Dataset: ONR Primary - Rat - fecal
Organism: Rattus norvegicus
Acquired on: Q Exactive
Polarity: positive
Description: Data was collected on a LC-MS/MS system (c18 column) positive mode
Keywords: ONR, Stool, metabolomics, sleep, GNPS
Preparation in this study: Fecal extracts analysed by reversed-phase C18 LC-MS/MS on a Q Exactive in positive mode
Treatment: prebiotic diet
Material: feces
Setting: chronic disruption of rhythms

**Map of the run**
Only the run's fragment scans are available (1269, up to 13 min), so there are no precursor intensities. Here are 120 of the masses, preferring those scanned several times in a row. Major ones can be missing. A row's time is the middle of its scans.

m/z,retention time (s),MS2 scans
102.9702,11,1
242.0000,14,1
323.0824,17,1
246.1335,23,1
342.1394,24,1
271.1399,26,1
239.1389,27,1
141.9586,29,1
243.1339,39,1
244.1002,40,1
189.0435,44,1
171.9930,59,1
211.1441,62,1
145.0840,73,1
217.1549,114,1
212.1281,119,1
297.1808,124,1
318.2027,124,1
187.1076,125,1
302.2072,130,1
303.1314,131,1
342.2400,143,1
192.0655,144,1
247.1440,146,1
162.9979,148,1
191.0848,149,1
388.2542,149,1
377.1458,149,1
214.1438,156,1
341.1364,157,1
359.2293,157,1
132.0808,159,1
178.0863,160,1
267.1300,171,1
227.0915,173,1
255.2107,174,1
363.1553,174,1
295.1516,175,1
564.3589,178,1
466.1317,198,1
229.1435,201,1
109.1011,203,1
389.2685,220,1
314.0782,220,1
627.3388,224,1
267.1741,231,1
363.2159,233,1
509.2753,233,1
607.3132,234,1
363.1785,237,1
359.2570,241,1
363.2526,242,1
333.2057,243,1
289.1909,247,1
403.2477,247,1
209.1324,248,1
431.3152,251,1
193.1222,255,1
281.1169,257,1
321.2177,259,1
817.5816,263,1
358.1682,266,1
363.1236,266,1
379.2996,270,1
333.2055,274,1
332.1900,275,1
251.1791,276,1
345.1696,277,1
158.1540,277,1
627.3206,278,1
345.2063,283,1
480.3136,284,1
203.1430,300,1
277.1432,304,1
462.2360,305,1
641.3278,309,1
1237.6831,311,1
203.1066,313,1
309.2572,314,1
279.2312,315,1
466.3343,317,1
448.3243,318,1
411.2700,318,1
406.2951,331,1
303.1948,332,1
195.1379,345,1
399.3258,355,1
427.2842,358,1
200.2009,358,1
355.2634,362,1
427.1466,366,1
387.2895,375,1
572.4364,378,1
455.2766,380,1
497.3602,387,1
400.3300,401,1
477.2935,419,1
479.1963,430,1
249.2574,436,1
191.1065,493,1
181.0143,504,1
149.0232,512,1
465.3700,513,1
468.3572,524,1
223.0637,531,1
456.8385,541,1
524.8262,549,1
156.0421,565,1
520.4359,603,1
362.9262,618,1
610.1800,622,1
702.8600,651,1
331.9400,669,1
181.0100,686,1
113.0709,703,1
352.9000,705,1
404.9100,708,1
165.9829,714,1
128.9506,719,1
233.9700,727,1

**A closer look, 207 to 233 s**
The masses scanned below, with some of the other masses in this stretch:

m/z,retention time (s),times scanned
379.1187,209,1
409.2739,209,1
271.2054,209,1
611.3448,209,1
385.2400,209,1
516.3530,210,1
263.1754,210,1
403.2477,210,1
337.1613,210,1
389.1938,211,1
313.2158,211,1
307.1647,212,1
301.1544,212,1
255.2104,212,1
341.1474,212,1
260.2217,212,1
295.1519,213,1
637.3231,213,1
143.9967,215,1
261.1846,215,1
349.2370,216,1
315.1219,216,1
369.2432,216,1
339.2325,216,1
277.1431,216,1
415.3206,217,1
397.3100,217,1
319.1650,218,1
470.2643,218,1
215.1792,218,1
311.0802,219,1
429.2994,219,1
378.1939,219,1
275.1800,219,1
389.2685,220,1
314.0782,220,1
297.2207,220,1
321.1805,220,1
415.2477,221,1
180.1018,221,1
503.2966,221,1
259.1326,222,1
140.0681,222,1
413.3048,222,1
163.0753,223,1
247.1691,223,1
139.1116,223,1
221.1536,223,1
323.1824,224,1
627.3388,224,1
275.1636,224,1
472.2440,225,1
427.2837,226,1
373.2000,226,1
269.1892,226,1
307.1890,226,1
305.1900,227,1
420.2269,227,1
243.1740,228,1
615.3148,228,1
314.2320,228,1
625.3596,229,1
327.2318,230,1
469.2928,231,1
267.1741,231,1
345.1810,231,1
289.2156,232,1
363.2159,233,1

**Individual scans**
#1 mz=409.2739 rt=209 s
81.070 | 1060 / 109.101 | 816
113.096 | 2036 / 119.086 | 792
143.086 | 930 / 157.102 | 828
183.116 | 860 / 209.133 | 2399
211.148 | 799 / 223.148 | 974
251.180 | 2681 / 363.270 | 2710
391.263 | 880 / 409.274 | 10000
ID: Composition C27H37O3+; not identified further.
Peak formulas, by exact mass: m/z 81.070 C6H9+; m/z 109.101 C8H13+; m/z 113.096 C7H13O+; m/z 119.086 C9H11+; m/z 143.086 C11H11+; m/z 157.102 C12H13+; m/z 183.116 C14H15+; m/z 209.133 C16H17+; m/z 211.148 C16H19+ (C11H18O3 lost); m/z 223.148 C17H19+ (C10H18O3 lost); m/z 251.180 C19H23+ (C8H14O3 lost); m/z 363.270 C26H35O+ (CH2O2 lost); m/z 391.263 C27H35O2+ (H2O lost); m/z 409.274 precursor

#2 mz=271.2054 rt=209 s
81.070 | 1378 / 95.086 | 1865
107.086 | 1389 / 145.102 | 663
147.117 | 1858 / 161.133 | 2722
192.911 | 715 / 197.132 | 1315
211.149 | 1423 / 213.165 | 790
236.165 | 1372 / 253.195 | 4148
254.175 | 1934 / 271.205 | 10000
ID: Composition C19H27O+; not identified further. Class: Steroids and steroid derivatives.
Peak formulas, by exact mass: m/z 81.070 C6H9+ (C13H18O lost); m/z 95.086 C7H11+ (C12H16O lost); m/z 107.086 C8H11+ (C11H16O lost); m/z 145.102 C11H13+ (C8H14O lost); m/z 147.117 C11H15+ (C8H12O lost); m/z 161.133 C12H17+ (C7H10O lost); m/z 197.132 C15H17+ (C4H10O lost); m/z 211.149 C16H19+ (C3H8O lost); m/z 253.195 C19H25+ (H2O lost); m/z 271.205 precursor

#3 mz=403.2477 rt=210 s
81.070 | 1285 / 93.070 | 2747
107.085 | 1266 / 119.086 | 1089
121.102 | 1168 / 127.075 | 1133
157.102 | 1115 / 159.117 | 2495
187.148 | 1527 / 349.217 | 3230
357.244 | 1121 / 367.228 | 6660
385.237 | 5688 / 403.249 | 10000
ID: Composition C24H35O5+; not identified further.
Peak formulas, by exact mass: m/z 81.070 C6H9+; m/z 93.070 C7H9+; m/z 107.085 C8H11+; m/z 119.086 C9H11+; m/z 121.102 C9H13+; m/z 127.075 C7H11O2+; m/z 157.102 C12H13+; m/z 159.117 C12H15+; m/z 187.148 C14H19+; m/z 349.217 C24H29O2+ (3 H2O lost); m/z 357.244 C23H33O3+ (CH2O2 lost); m/z 367.228 C24H31O3+ (2 H2O lost); m/z 385.237 C24H33O4+ (H2O lost); m/z 403.249 precursor

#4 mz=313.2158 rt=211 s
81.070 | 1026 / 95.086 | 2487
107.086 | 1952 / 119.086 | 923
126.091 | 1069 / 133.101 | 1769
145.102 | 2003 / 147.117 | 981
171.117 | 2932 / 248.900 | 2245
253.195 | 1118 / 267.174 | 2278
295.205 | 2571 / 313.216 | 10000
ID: Composition C21H29O2+; not identified further.
Peak formulas, by exact mass: m/z 81.070 C6H9+; m/z 95.086 C7H11+; m/z 107.086 C8H11+; m/z 119.086 C9H11+ (C12H18O2 lost); m/z 133.101 C10H13+ (C11H16O2 lost); m/z 145.102 C11H13+ (C10H16O2 lost); m/z 147.117 C11H15+ (C10H14O2 lost); m/z 171.117 C13H15+ (C8H14O2 lost); m/z 253.195 C19H25+ (C2H4O2 lost); m/z 267.174 C19H23O+ (C2H6O lost); m/z 313.216 precursor

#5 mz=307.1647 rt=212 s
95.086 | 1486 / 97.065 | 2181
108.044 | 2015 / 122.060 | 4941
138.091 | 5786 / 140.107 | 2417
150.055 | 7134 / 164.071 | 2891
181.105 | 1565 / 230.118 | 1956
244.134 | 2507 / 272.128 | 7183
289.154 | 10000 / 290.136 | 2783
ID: Composition C16H23N2O4+; not identified further.
Peak formulas, by exact mass: m/z 95.086 C7H11+; m/z 97.065 C6H9O+; m/z 108.044 C6H6NO+ (C10H17NO3 lost); m/z 122.060 C7H8NO+ (C9H15NO3 lost); m/z 138.091 C8H12NO+ (C8H11NO3 lost); m/z 140.107 C8H14NO+ (C8H9NO3 lost); m/z 150.055 C8H8NO2+ (C8H15NO2 lost); m/z 164.071 C9H10NO2+ (C7H13NO2 lost); m/z 230.118 C14H16NO2+ (C2H7NO2 lost); m/z 244.134 C15H18NO2+ (CH5NO2 lost); m/z 272.128 C16H18NO3+ (H2O + NH3 lost); m/z 289.154 C16H21N2O3+ (H2O lost)

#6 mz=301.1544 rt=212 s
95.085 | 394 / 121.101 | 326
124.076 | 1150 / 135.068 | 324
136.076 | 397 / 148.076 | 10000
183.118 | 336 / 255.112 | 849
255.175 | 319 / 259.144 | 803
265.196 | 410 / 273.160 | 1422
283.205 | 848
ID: Composition C17H21N2O3+; not identified further.
Peak formulas, by exact mass: m/z 124.076 C7H10NO+ (C10H11NO2 lost); m/z 148.076 C9H10NO+ (C8H11NO2 lost); m/z 255.112 C15H15N2O2+ (C2H6O lost); m/z 259.144 C15H19N2O2+ (C2H2O lost); m/z 273.160 C16H21N2O2+ (CO lost)

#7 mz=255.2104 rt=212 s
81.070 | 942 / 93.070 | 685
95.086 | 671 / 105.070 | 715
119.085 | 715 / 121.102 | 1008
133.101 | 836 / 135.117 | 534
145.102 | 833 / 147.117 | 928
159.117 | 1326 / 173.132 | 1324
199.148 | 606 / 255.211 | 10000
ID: Composition C19H27+; not identified further. Class: Steroids and steroid derivatives.
Peak formulas, by exact mass: m/z 81.070 C6H9+ (C13H18 lost); m/z 93.070 C7H9+ (C12H18 lost); m/z 95.086 C7H11+ (C12H16 lost); m/z 105.070 C8H9+ (C11H18 lost); m/z 119.085 C9H11+ (C10H16 lost); m/z 121.102 C9H13+ (C10H14 lost); m/z 133.101 C10H13+ (C9H14 lost); m/z 135.117 C10H15+ (C9H12 lost); m/z 145.102 C11H13+ (C8H14 lost); m/z 147.117 C11H15+ (C8H12 lost); m/z 159.117 C12H15+ (C7H12 lost); m/z 173.132 C13H17+ (C6H10 lost); m/z 199.148 C15H19+ (C4H8 lost); m/z 255.211 precursor

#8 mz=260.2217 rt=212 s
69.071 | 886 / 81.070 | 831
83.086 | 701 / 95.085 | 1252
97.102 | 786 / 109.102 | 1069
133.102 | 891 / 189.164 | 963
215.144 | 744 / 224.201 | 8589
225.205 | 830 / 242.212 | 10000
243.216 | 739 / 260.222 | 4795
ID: Likely formula C14H29NO3 ([M+H]+, ion C14H30NO3+). Class: Fatty Acyls.
Peak formulas, by exact mass: m/z 69.071 C5H9+ (C9H21NO3 lost); m/z 81.070 C6H9+; m/z 83.086 C6H11+ (C8H19NO3 lost); m/z 95.085 C7H11+; m/z 97.102 C7H13+ (C7H17NO3 lost); m/z 109.102 C8H13+; m/z 133.102 C10H13+; m/z 189.164 C14H21+; m/z 224.201 C14H26NO+ (2 H2O lost); m/z 242.212 C14H28NO2+ (H2O lost); m/z 260.222 precursor

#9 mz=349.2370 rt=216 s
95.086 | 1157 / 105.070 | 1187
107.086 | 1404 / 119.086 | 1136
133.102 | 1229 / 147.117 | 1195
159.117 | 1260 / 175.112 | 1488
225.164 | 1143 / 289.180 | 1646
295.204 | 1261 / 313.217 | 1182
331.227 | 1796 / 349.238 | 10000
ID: [M+H]+ of C21H32O4; probably Alfadolone, CC12CC(=O)C3C(CCC4CC(O)CCC43C)C1CCC2C(=O)CO or a near isomer.
Peak formulas, by exact mass: m/z 95.086 C7H11+; m/z 105.070 C8H9+; m/z 107.086 C8H11+; m/z 119.086 C9H11+; m/z 133.102 C10H13+; m/z 147.117 C11H15+; m/z 159.117 C12H15+ (C9H18O4 lost); m/z 175.112 C12H15O+ (C9H18O3 lost); m/z 289.180 C18H25O3+ (C3H8O lost); m/z 313.217 C21H29O2+ (2 H2O lost); m/z 331.227 C21H31O3+ (H2O lost); m/z 349.238 precursor
Structure candidates for C21H32O4 [M+H]+, most likely first: Alfadolone, CC12CC(=O)C3C(CCC4CC(O)CCC43C)C1CCC2C(=O)CO: 0.46; CC(=O)C1(O)CCC2C3CCC4CC(O)CCC4(C)C3C(=O)CC21C: 0.11; CC(=O)C1CCC2C3CCC4CC(O)C(O)CC4(C)C3C(=O)CC12C: 0.11; CC(O)C1CCC2C3=CC(=O)C4CC(O)C(O)CC4(C)C3CCC21C: 0.09; CC(=O)C1(O)CCC2C3CC(=O)C4CC(O)CCC4(C)C3CCC21C: 0.05; not listed: 0.18

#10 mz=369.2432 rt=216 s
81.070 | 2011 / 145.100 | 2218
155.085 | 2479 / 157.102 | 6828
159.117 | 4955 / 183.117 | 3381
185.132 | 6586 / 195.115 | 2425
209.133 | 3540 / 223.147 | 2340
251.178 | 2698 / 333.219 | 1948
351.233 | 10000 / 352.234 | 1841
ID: Composition C24H33O3+; not identified further. Class: Steroids and steroid derivatives.
Peak formulas, by exact mass: m/z 81.070 C6H9+; m/z 157.102 C12H13+; m/z 159.117 C12H15+; m/z 183.117 C14H15+ (C10H18O3 lost); m/z 185.132 C14H17+ (C10H16O3 lost); m/z 209.133 C16H17+ (C8H16O3 lost); m/z 351.233 C24H31O2+ (H2O lost)

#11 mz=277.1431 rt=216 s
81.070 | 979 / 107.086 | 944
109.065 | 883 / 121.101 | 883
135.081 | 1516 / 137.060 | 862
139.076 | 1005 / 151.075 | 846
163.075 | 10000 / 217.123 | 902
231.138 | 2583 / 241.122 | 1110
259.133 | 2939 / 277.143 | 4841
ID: Composition C16H21O4+; not identified further.
Peak formulas, by exact mass: m/z 81.070 C6H9+ (C10H12O4 lost); m/z 107.086 C8H11+ (C8H10O4 lost); m/z 109.065 C7H9O+ (C9H12O3 lost); m/z 121.101 C9H13+ (C7H8O4 lost); m/z 135.081 C9H11O+ (C7H10O3 lost); m/z 137.060 C8H9O2+ (C8H12O2 lost); m/z 139.076 C8H11O2+ (C8H10O2 lost); m/z 151.075 C9H11O2+ (C7H10O2 lost); m/z 163.075 C10H11O2+ (C6H10O2 lost); m/z 217.123 C14H17O2+ (C2H4O2 lost); m/z 231.138 C15H19O2+ (CH2O2 lost); m/z 241.122 C16H17O2+ (2 H2O lost); m/z 259.133 C16H19O3+ (H2O lost); m/z 277.143 precursor

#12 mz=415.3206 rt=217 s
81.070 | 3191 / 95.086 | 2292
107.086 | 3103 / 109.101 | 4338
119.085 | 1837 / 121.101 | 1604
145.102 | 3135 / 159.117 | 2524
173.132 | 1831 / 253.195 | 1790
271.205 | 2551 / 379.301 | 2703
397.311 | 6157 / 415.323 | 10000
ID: Composition C27H43O3+; not identified further. Class: Steroids and steroid derivatives.
Peak formulas, by exact mass: m/z 81.070 C6H9+; m/z 95.086 C7H11+; m/z 107.086 C8H11+; m/z 109.101 C8H13+; m/z 119.085 C9H11+; m/z 121.101 C9H13+; m/z 145.102 C11H13+; m/z 159.117 C12H15+; m/z 173.132 C13H17+; m/z 253.195 C19H25+ (C8H18O3 lost); m/z 271.205 C19H27O+ (C8H16O2 lost); m/z 379.301 C27H39O+ (2 H2O lost); m/z 397.311 C27H41O2+ (H2O lost); m/z 415.323 precursor

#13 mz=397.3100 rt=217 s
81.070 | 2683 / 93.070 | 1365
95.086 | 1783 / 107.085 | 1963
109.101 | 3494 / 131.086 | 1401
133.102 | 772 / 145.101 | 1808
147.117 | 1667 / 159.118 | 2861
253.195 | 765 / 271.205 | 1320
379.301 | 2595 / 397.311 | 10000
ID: Composition C27H41O2+; not identified further. Class: Steroids and steroid derivatives.
Peak formulas, by exact mass: m/z 81.070 C6H9+; m/z 93.070 C7H9+; m/z 95.086 C7H11+; m/z 107.085 C8H11+; m/z 109.101 C8H13+; m/z 131.086 C10H11+; m/z 133.102 C10H13+; m/z 145.101 C11H13+; m/z 147.117 C11H15+; m/z 159.118 C12H15+; m/z 253.195 C19H25+ (C8H16O2 lost); m/z 271.205 C19H27O+ (C8H14O lost); m/z 379.301 C27H39O+ (H2O lost); m/z 397.311 precursor

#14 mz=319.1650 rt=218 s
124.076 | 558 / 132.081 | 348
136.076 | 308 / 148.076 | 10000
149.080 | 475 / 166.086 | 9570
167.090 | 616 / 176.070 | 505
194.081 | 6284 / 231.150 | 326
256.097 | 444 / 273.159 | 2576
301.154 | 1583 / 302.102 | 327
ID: Likely formula C17H22N2O4 ([M+H]+, ion C17H23N2O4+).
Peak formulas, by exact mass: m/z 124.076 C7H10NO+ (C10H13NO3 lost); m/z 148.076 C9H10NO+ (C8H13NO3 lost); m/z 166.086 C9H12NO2+ (C8H11NO2 lost); m/z 176.070 C10H10NO2+ (C7H13NO2 lost); m/z 194.081 C10H12NO3+ (C7H11NO lost); m/z 256.097 C15H14NO3+; m/z 273.159 C16H21N2O2+ (CH2O2 lost); m/z 301.154 C17H21N2O3+ (H2O lost)

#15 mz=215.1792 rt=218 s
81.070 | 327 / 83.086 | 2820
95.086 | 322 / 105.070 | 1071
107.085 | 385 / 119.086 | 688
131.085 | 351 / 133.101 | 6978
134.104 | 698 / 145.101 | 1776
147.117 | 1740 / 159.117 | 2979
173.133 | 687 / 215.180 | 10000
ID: Composition C16H23+; not identified further.
Peak formulas, by exact mass: m/z 81.070 C6H9+ (C10H14 lost); m/z 83.086 C6H11+ (C10H12 lost); m/z 95.086 C7H11+ (C9H12 lost); m/z 105.070 C8H9+ (C8H14 lost); m/z 107.085 C8H11+ (C8H12 lost); m/z 119.086 C9H11+ (C7H12 lost); m/z 131.085 C10H11+ (C6H12 lost); m/z 133.101 C10H13+ (C6H10 lost); m/z 145.101 C11H13+ (C5H10 lost); m/z 147.117 C11H15+ (C5H8 lost); m/z 159.117 C12H15+ (C4H8 lost); m/z 173.133 C13H17+ (C3H6 lost); m/z 215.180 precursor

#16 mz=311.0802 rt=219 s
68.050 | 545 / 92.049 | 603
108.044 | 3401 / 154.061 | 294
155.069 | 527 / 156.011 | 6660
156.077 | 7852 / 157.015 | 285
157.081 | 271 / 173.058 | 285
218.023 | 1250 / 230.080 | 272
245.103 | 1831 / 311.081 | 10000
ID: Level 2: Sulfadimethoxine | C12H14N4O4S | [M+H]+ | Nc1ccc(S(=O)(=O)Nc2cc(OC)nc(OC)n2)cc1 Ambiguous: Sulfadoxine (COc1ncnc(NS(=O)(=O)c2ccc(N)cc2)c1OC) fits too.
Peak formulas, by exact mass: m/z 92.049 C6H6N+; m/z 108.044 C6H6NO+; m/z 154.061 C6H8N3O2+ (C6H7NO2S lost); m/z 156.011 C6H6NO2S+ (C6H9N3O2 lost); m/z 156.077 C6H10N3O2+ (C6H5NO2S lost); m/z 218.023 C6H8N3O4S+ (C6H7N lost); m/z 245.103 C12H13N4O2+ (H2O2S lost); m/z 311.081 precursor

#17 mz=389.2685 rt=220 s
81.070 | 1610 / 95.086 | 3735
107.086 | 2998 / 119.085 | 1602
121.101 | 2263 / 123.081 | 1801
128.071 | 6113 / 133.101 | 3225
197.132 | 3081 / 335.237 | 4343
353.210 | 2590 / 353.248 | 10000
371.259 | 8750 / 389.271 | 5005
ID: Composition C24H37O4+; not identified further. Class: Steroids and steroid derivatives.
Peak formulas, by exact mass: m/z 81.070 C6H9+; m/z 95.086 C7H11+; m/z 107.086 C8H11+; m/z 119.085 C9H11+; m/z 121.101 C9H13+; m/z 123.081 C8H11O+; m/z 133.101 C10H13+; m/z 197.132 C15H17+ (C9H20O4 lost); m/z 335.237 C24H31O+ (3 H2O lost); m/z 353.248 C24H33O2+ (2 H2O lost); m/z 371.259 C24H35O3+ (H2O lost); m/z 389.271 precursor
Structure candidates, most likely first: 9(11),(5beta)-Cholenic acid-3alpha-ol-12-one, CC(CCC(=O)O)C1CCC2C3CCC4CC(O)CCC4(C)C3=CC(=O)C12C as [M+H]+: 0.06; 3beta,7alpha,12alpha-Trihydroxychol-5-en-24-oic Acid, CC(CCC(=O)O)C1CCC2C3C(O)C=C4CC(O)CCC4(C)C3CC(O)C12C as [M+H-H2O]+: 0.05; not listed: 0.89

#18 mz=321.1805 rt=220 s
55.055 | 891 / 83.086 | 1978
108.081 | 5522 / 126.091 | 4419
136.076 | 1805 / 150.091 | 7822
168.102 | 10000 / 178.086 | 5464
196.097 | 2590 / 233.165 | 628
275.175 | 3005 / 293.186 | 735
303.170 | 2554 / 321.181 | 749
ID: Likely formula C17H24N2O4 ([M+H]+, ion C17H25N2O4+).
Peak formulas, by exact mass: m/z 55.055 C4H7+; m/z 83.086 C6H11+; m/z 108.081 C7H10N+; m/z 126.091 C7H12NO+ (C10H13NO3 lost); m/z 136.076 C8H10NO+ (C9H15NO3 lost); m/z 150.091 C9H12NO+ (C8H13NO3 lost); m/z 168.102 C9H14NO2+ (C8H11NO2 lost); m/z 178.086 C10H12NO2+ (C7H13NO2 lost); m/z 196.097 C10H14NO3+ (C7H11NO lost); m/z 233.165 C14H21N2O+ (C3H4O3 lost); m/z 275.175 C16H23N2O2+ (CH2O2 lost); m/z 293.186 C16H25N2O3+ (CO lost); m/z 303.170 C17H23N2O3+ (H2O lost); m/z 321.181 precursor

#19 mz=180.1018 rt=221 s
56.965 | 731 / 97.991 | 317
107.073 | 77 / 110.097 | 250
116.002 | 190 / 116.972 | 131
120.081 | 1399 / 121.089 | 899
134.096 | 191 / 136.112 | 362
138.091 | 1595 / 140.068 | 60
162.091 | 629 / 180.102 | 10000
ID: Composition C10H14NO2+; not identified further.
Peak formulas, by exact mass: m/z 110.097 C7H12N+ (C3H2O2 lost); m/z 120.081 C8H10N+ (C2H4O2 lost); m/z 121.089 C8H11N+•; m/z 134.096 C9H12N+ (CH2O2 lost); m/z 136.112 C9H14N+ (CO2 lost); m/z 138.091 C8H12NO+ (C2H2O lost); m/z 162.091 C10H12NO+ (H2O lost); m/z 180.102 precursor

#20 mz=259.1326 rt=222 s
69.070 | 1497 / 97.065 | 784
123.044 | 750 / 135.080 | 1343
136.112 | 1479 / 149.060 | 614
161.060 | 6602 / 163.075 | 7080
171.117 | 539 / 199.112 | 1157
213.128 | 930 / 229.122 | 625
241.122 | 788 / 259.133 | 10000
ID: Composition C16H19O3+; not identified further.
Peak formulas, by exact mass: m/z 69.070 C5H9+ (C11H10O3 lost); m/z 97.065 C6H9O+ (C10H10O2 lost); m/z 123.044 C7H7O2+ (C9H12O lost); m/z 135.080 C9H11O+ (C7H8O2 lost); m/z 149.060 C9H9O2+ (C7H10O lost); m/z 161.060 C10H9O2+ (C6H10O lost); m/z 163.075 C10H11O2+ (C6H8O lost); m/z 171.117 C13H15+ (C3H4O3 lost); m/z 199.112 C14H15O+ (C2H4O2 lost); m/z 213.128 C15H17O+ (CH2O2 lost); m/z 229.122 C15H17O2+ (CH2O lost); m/z 241.122 C16H17O2+ (H2O lost); m/z 259.133 precursor

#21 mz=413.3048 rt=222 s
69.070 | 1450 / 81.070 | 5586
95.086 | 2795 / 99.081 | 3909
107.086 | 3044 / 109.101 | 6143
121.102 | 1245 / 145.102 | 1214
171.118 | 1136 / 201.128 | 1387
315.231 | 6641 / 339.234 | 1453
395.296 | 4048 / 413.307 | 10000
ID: Composition C27H41O3+; not identified further.
Peak formulas, by exact mass: m/z 69.070 C5H9+; m/z 81.070 C6H9+; m/z 95.086 C7H11+; m/z 99.081 C6H11O+; m/z 107.086 C8H11+; m/z 109.101 C8H13+; m/z 121.102 C9H13+; m/z 145.102 C11H13+; m/z 201.128 C14H17O+; m/z 315.231 C21H31O2+ (C6H10O lost); m/z 395.296 C27H39O2+ (H2O lost); m/z 413.307 precursor

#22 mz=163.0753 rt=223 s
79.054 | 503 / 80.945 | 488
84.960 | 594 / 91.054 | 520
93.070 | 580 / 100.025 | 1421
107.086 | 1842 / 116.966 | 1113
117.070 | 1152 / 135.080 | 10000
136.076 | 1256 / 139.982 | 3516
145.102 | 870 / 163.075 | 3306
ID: Composition C10H11O2+; not identified further.
Peak formulas, by exact mass: m/z 79.054 C6H7+ (C4H4O2 lost); m/z 91.054 C7H7+ (C3H4O2 lost); m/z 93.070 C7H9+ (C3H2O2 lost); m/z 107.086 C8H11+ (C2O2 lost); m/z 117.070 C9H9+ (CH2O2 lost); m/z 135.080 C9H11O+ (CO lost); m/z 163.075 precursor

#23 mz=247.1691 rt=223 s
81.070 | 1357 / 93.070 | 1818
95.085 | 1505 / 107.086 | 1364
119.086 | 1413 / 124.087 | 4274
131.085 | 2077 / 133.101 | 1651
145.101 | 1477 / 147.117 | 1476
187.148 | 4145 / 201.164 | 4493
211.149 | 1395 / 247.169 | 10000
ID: Composition C16H23O2+; not identified further.
Peak formulas, by exact mass: m/z 81.070 C6H9+ (C10H14O2 lost); m/z 93.070 C7H9+ (C9H14O2 lost); m/z 95.085 C7H11+ (C9H12O2 lost); m/z 107.086 C8H11+ (C8H12O2 lost); m/z 119.086 C9H11+ (C7H12O2 lost); m/z 131.085 C10H11+ (C6H12O2 lost); m/z 133.101 C10H13+ (C6H10O2 lost); m/z 145.101 C11H13+ (C5H10O2 lost); m/z 147.117 C11H15+ (C5H8O2 lost); m/z 187.148 C14H19+ (C2H4O2 lost); m/z 201.164 C15H21+ (CH2O2 lost); m/z 211.149 C16H19+ (2 H2O lost); m/z 247.169 precursor

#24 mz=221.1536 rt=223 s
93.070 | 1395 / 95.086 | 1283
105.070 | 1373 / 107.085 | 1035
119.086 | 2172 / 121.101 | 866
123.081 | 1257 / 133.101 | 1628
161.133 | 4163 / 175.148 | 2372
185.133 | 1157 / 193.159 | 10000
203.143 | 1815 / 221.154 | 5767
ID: Composition C14H21O2+; not identified further.
Peak formulas, by exact mass: m/z 93.070 C7H9+ (C7H12O2 lost); m/z 95.086 C7H11+ (C7H10O2 lost); m/z 105.070 C8H9+ (C6H12O2 lost); m/z 107.085 C8H11+ (C6H10O2 lost); m/z 119.086 C9H11+ (C5H10O2 lost); m/z 121.101 C9H13+ (C5H8O2 lost); m/z 123.081 C8H11O+ (C6H10O lost); m/z 133.101 C10H13+ (C4H8O2 lost); m/z 161.133 C12H17+ (C2H4O2 lost); m/z 175.148 C13H19+ (CH2O2 lost); m/z 185.133 C14H17+ (2 H2O lost); m/z 193.159 C13H21O+ (CO lost); m/z 203.143 C14H19O+ (H2O lost); m/z 221.154 precursor

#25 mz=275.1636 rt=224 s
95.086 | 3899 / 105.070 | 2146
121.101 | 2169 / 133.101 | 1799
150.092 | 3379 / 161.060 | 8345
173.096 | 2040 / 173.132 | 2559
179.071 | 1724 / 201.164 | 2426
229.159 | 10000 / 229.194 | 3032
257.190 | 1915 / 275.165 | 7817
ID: Composition C17H23O3+; not identified further.
Peak formulas, by exact mass: m/z 95.086 C7H11+ (C10H12O3 lost); m/z 105.070 C8H9+ (C9H14O3 lost); m/z 121.101 C9H13+ (C8H10O3 lost); m/z 133.101 C10H13+ (C7H10O3 lost); m/z 161.060 C10H9O2+ (C7H14O lost); m/z 173.096 C12H13O+ (C5H10O2 lost); m/z 173.132 C13H17+ (C4H6O3 lost); m/z 179.071 C10H11O3+ (C7H12 lost); m/z 201.164 C15H21+ (C2H2O3 lost); m/z 229.159 C16H21O+ (CH2O2 lost); m/z 275.165 precursor

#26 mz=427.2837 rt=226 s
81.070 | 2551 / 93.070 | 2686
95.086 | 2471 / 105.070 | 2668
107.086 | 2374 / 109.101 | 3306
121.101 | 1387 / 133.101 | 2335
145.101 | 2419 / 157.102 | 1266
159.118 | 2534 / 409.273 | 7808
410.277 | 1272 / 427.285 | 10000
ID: Composition C27H39O4+; not identified further.
Peak formulas, by exact mass: m/z 81.070 C6H9+; m/z 93.070 C7H9+; m/z 95.086 C7H11+; m/z 105.070 C8H9+; m/z 107.086 C8H11+; m/z 109.101 C8H13+; m/z 121.101 C9H13+; m/z 133.101 C10H13+; m/z 145.101 C11H13+; m/z 157.102 C12H13+; m/z 159.118 C12H15+; m/z 409.273 C27H37O3+ (H2O lost); m/z 427.285 precursor

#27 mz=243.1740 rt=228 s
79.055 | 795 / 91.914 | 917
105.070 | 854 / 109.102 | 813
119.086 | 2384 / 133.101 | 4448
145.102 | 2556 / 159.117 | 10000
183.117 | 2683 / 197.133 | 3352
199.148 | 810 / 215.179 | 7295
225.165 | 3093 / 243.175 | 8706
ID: Composition C17H23O+; not identified further.
Peak formulas, by exact mass: m/z 79.055 C6H7+ (C11H16O lost); m/z 105.070 C8H9+ (C9H14O lost); m/z 109.102 C8H13+ (C9H10O lost); m/z 119.086 C9H11+ (C8H12O lost); m/z 133.101 C10H13+ (C7H10O lost); m/z 145.102 C11H13+ (C6H10O lost); m/z 159.117 C12H15+ (C5H8O lost); m/z 183.117 C14H15+ (C3H8O lost); m/z 197.133 C15H17+ (C2H6O lost); m/z 199.148 C15H19+ (C2H4O lost); m/z 215.179 C16H23+ (CO lost); m/z 225.165 C17H21+ (H2O lost); m/z 243.175 precursor

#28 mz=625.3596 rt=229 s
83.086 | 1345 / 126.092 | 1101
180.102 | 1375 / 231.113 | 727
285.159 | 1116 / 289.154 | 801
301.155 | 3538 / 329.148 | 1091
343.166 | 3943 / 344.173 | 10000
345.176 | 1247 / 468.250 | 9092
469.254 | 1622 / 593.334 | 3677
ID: Likely formula C34H48N4O7 ([M+H]+, ion C34H49N4O7+).
Peak formulas, by exact mass: m/z 83.086 C6H11+; m/z 126.092 C7H12NO+; m/z 180.102 C10H14NO2+; m/z 231.113 C13H15N2O2+; m/z 285.159 C17H21N2O2+; m/z 289.154 C16H21N2O3+; m/z 301.155 C17H21N2O3+; m/z 329.148 C15H23NO7+•; m/z 343.166 C19H23N2O4+; m/z 344.173 C19H24N2O4+•; m/z 468.250 C26H34N3O5+ (C8H15NO2 lost); m/z 593.334 C33H45N4O6+ (CH4O lost)

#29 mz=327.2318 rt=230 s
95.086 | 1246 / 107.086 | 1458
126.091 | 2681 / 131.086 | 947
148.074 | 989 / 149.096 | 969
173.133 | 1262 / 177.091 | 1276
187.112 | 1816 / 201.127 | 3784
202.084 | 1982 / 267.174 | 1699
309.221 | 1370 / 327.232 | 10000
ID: Composition C22H31O2+; not identified further.
Peak formulas, by exact mass: m/z 95.086 C7H11+; m/z 107.086 C8H11+; m/z 131.086 C10H11+ (C12H20O2 lost); m/z 149.096 C10H13O+ (C12H18O lost); m/z 173.133 C13H17+ (C9H14O2 lost); m/z 177.091 C11H13O2+ (C11H18 lost); m/z 187.112 C13H15O+ (C9H16O lost); m/z 201.127 C14H17O+ (C8H14O lost); m/z 267.174 C19H23O+ (C3H8O lost); m/z 309.221 C22H29O+ (H2O lost); m/z 327.232 precursor
Structure candidates for C22H30O2 [M+H]+, most likely first: CC(C=CC1=C(C)C2CCC2CC1(C)C)=CC=CC(C)=CC(=O)O: 0.11; not listed: 0.89

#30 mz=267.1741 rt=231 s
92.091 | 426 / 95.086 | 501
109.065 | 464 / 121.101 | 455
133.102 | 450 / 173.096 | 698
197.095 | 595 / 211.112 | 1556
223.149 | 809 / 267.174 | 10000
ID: Composition C19H23O+; not identified further.
Peak formulas, by exact mass: m/z 95.086 C7H11+ (C12H12O lost); m/z 109.065 C7H9O+ (C12H14 lost); m/z 121.101 C9H13+ (C10H10O lost); m/z 133.102 C10H13+ (C9H10O lost); m/z 173.096 C12H13O+ (C7H10 lost); m/z 211.112 C15H15O+ (C4H8 lost); m/z 223.149 C17H19+ (C2H4O lost); m/z 267.174 precursor

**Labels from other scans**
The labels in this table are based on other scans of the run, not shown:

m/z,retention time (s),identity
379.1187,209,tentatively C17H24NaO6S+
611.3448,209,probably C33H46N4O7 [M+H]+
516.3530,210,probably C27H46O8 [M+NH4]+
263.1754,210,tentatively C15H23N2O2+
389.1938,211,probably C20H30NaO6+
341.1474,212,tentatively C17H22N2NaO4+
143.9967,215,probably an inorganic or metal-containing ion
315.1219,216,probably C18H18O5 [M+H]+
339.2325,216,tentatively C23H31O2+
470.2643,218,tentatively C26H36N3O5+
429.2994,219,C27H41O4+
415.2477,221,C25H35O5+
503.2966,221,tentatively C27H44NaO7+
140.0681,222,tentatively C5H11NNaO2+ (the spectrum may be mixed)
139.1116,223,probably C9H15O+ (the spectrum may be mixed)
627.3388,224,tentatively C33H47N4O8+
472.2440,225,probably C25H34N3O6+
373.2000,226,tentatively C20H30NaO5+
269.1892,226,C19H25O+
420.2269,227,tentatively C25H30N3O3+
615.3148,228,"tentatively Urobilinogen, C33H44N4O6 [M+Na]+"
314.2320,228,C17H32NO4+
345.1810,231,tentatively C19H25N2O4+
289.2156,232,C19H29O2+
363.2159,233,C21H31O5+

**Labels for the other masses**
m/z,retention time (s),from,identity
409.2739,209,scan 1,C27H37O3+
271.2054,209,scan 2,C19H27O+
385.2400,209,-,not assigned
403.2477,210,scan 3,C24H35O5+
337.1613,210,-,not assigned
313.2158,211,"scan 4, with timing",probably [M+H-2H2O]+ of the molecule that gives 349.2370 (likely Alfadolone or an isomer)
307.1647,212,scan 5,C16H23N2O4+
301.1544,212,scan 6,C17H21N2O3+
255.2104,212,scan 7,C19H27+
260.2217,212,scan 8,probably C14H29NO3 [M+H]+
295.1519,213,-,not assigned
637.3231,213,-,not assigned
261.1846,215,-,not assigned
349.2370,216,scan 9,"likely Alfadolone or an isomer, C21H32O4 [M+H]+"
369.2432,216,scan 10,C24H33O3+
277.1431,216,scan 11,C16H21O4+
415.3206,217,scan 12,C27H43O3+
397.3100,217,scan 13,C27H41O2+
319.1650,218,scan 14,probably C17H22N2O4 [M+H]+
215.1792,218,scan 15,C16H23+
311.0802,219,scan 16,"putatively Sulfadimethoxine or an isomer, C12H14N4O4S [M+H]+, often an added standard"
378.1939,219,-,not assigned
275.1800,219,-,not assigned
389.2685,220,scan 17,C24H37O4+
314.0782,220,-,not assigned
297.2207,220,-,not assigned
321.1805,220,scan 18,probably C17H24N2O4 [M+H]+
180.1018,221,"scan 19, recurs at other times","C10H14NO2+ (perhaps background, or a peak's tail)"
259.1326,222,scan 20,C16H19O3+
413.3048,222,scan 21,C27H41O3+
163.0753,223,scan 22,C10H11O2+
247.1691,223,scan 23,C16H23O2+
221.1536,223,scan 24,C14H21O2+
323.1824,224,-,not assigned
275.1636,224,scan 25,C17H23O3+
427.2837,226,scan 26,C27H39O4+
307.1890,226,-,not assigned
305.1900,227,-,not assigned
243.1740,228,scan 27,C17H23O+
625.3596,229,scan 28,probably C34H48N4O7 [M+H]+
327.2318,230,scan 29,C22H31O2+
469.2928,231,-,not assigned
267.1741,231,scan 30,C19H23O+

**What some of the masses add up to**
- At 216 s, 2 masses probably come from one molecule, likely Alfadolone or an isomer (C21H32O4): 349.2370 [M+H]+ and 313.2158 [M+H-2H2O]+.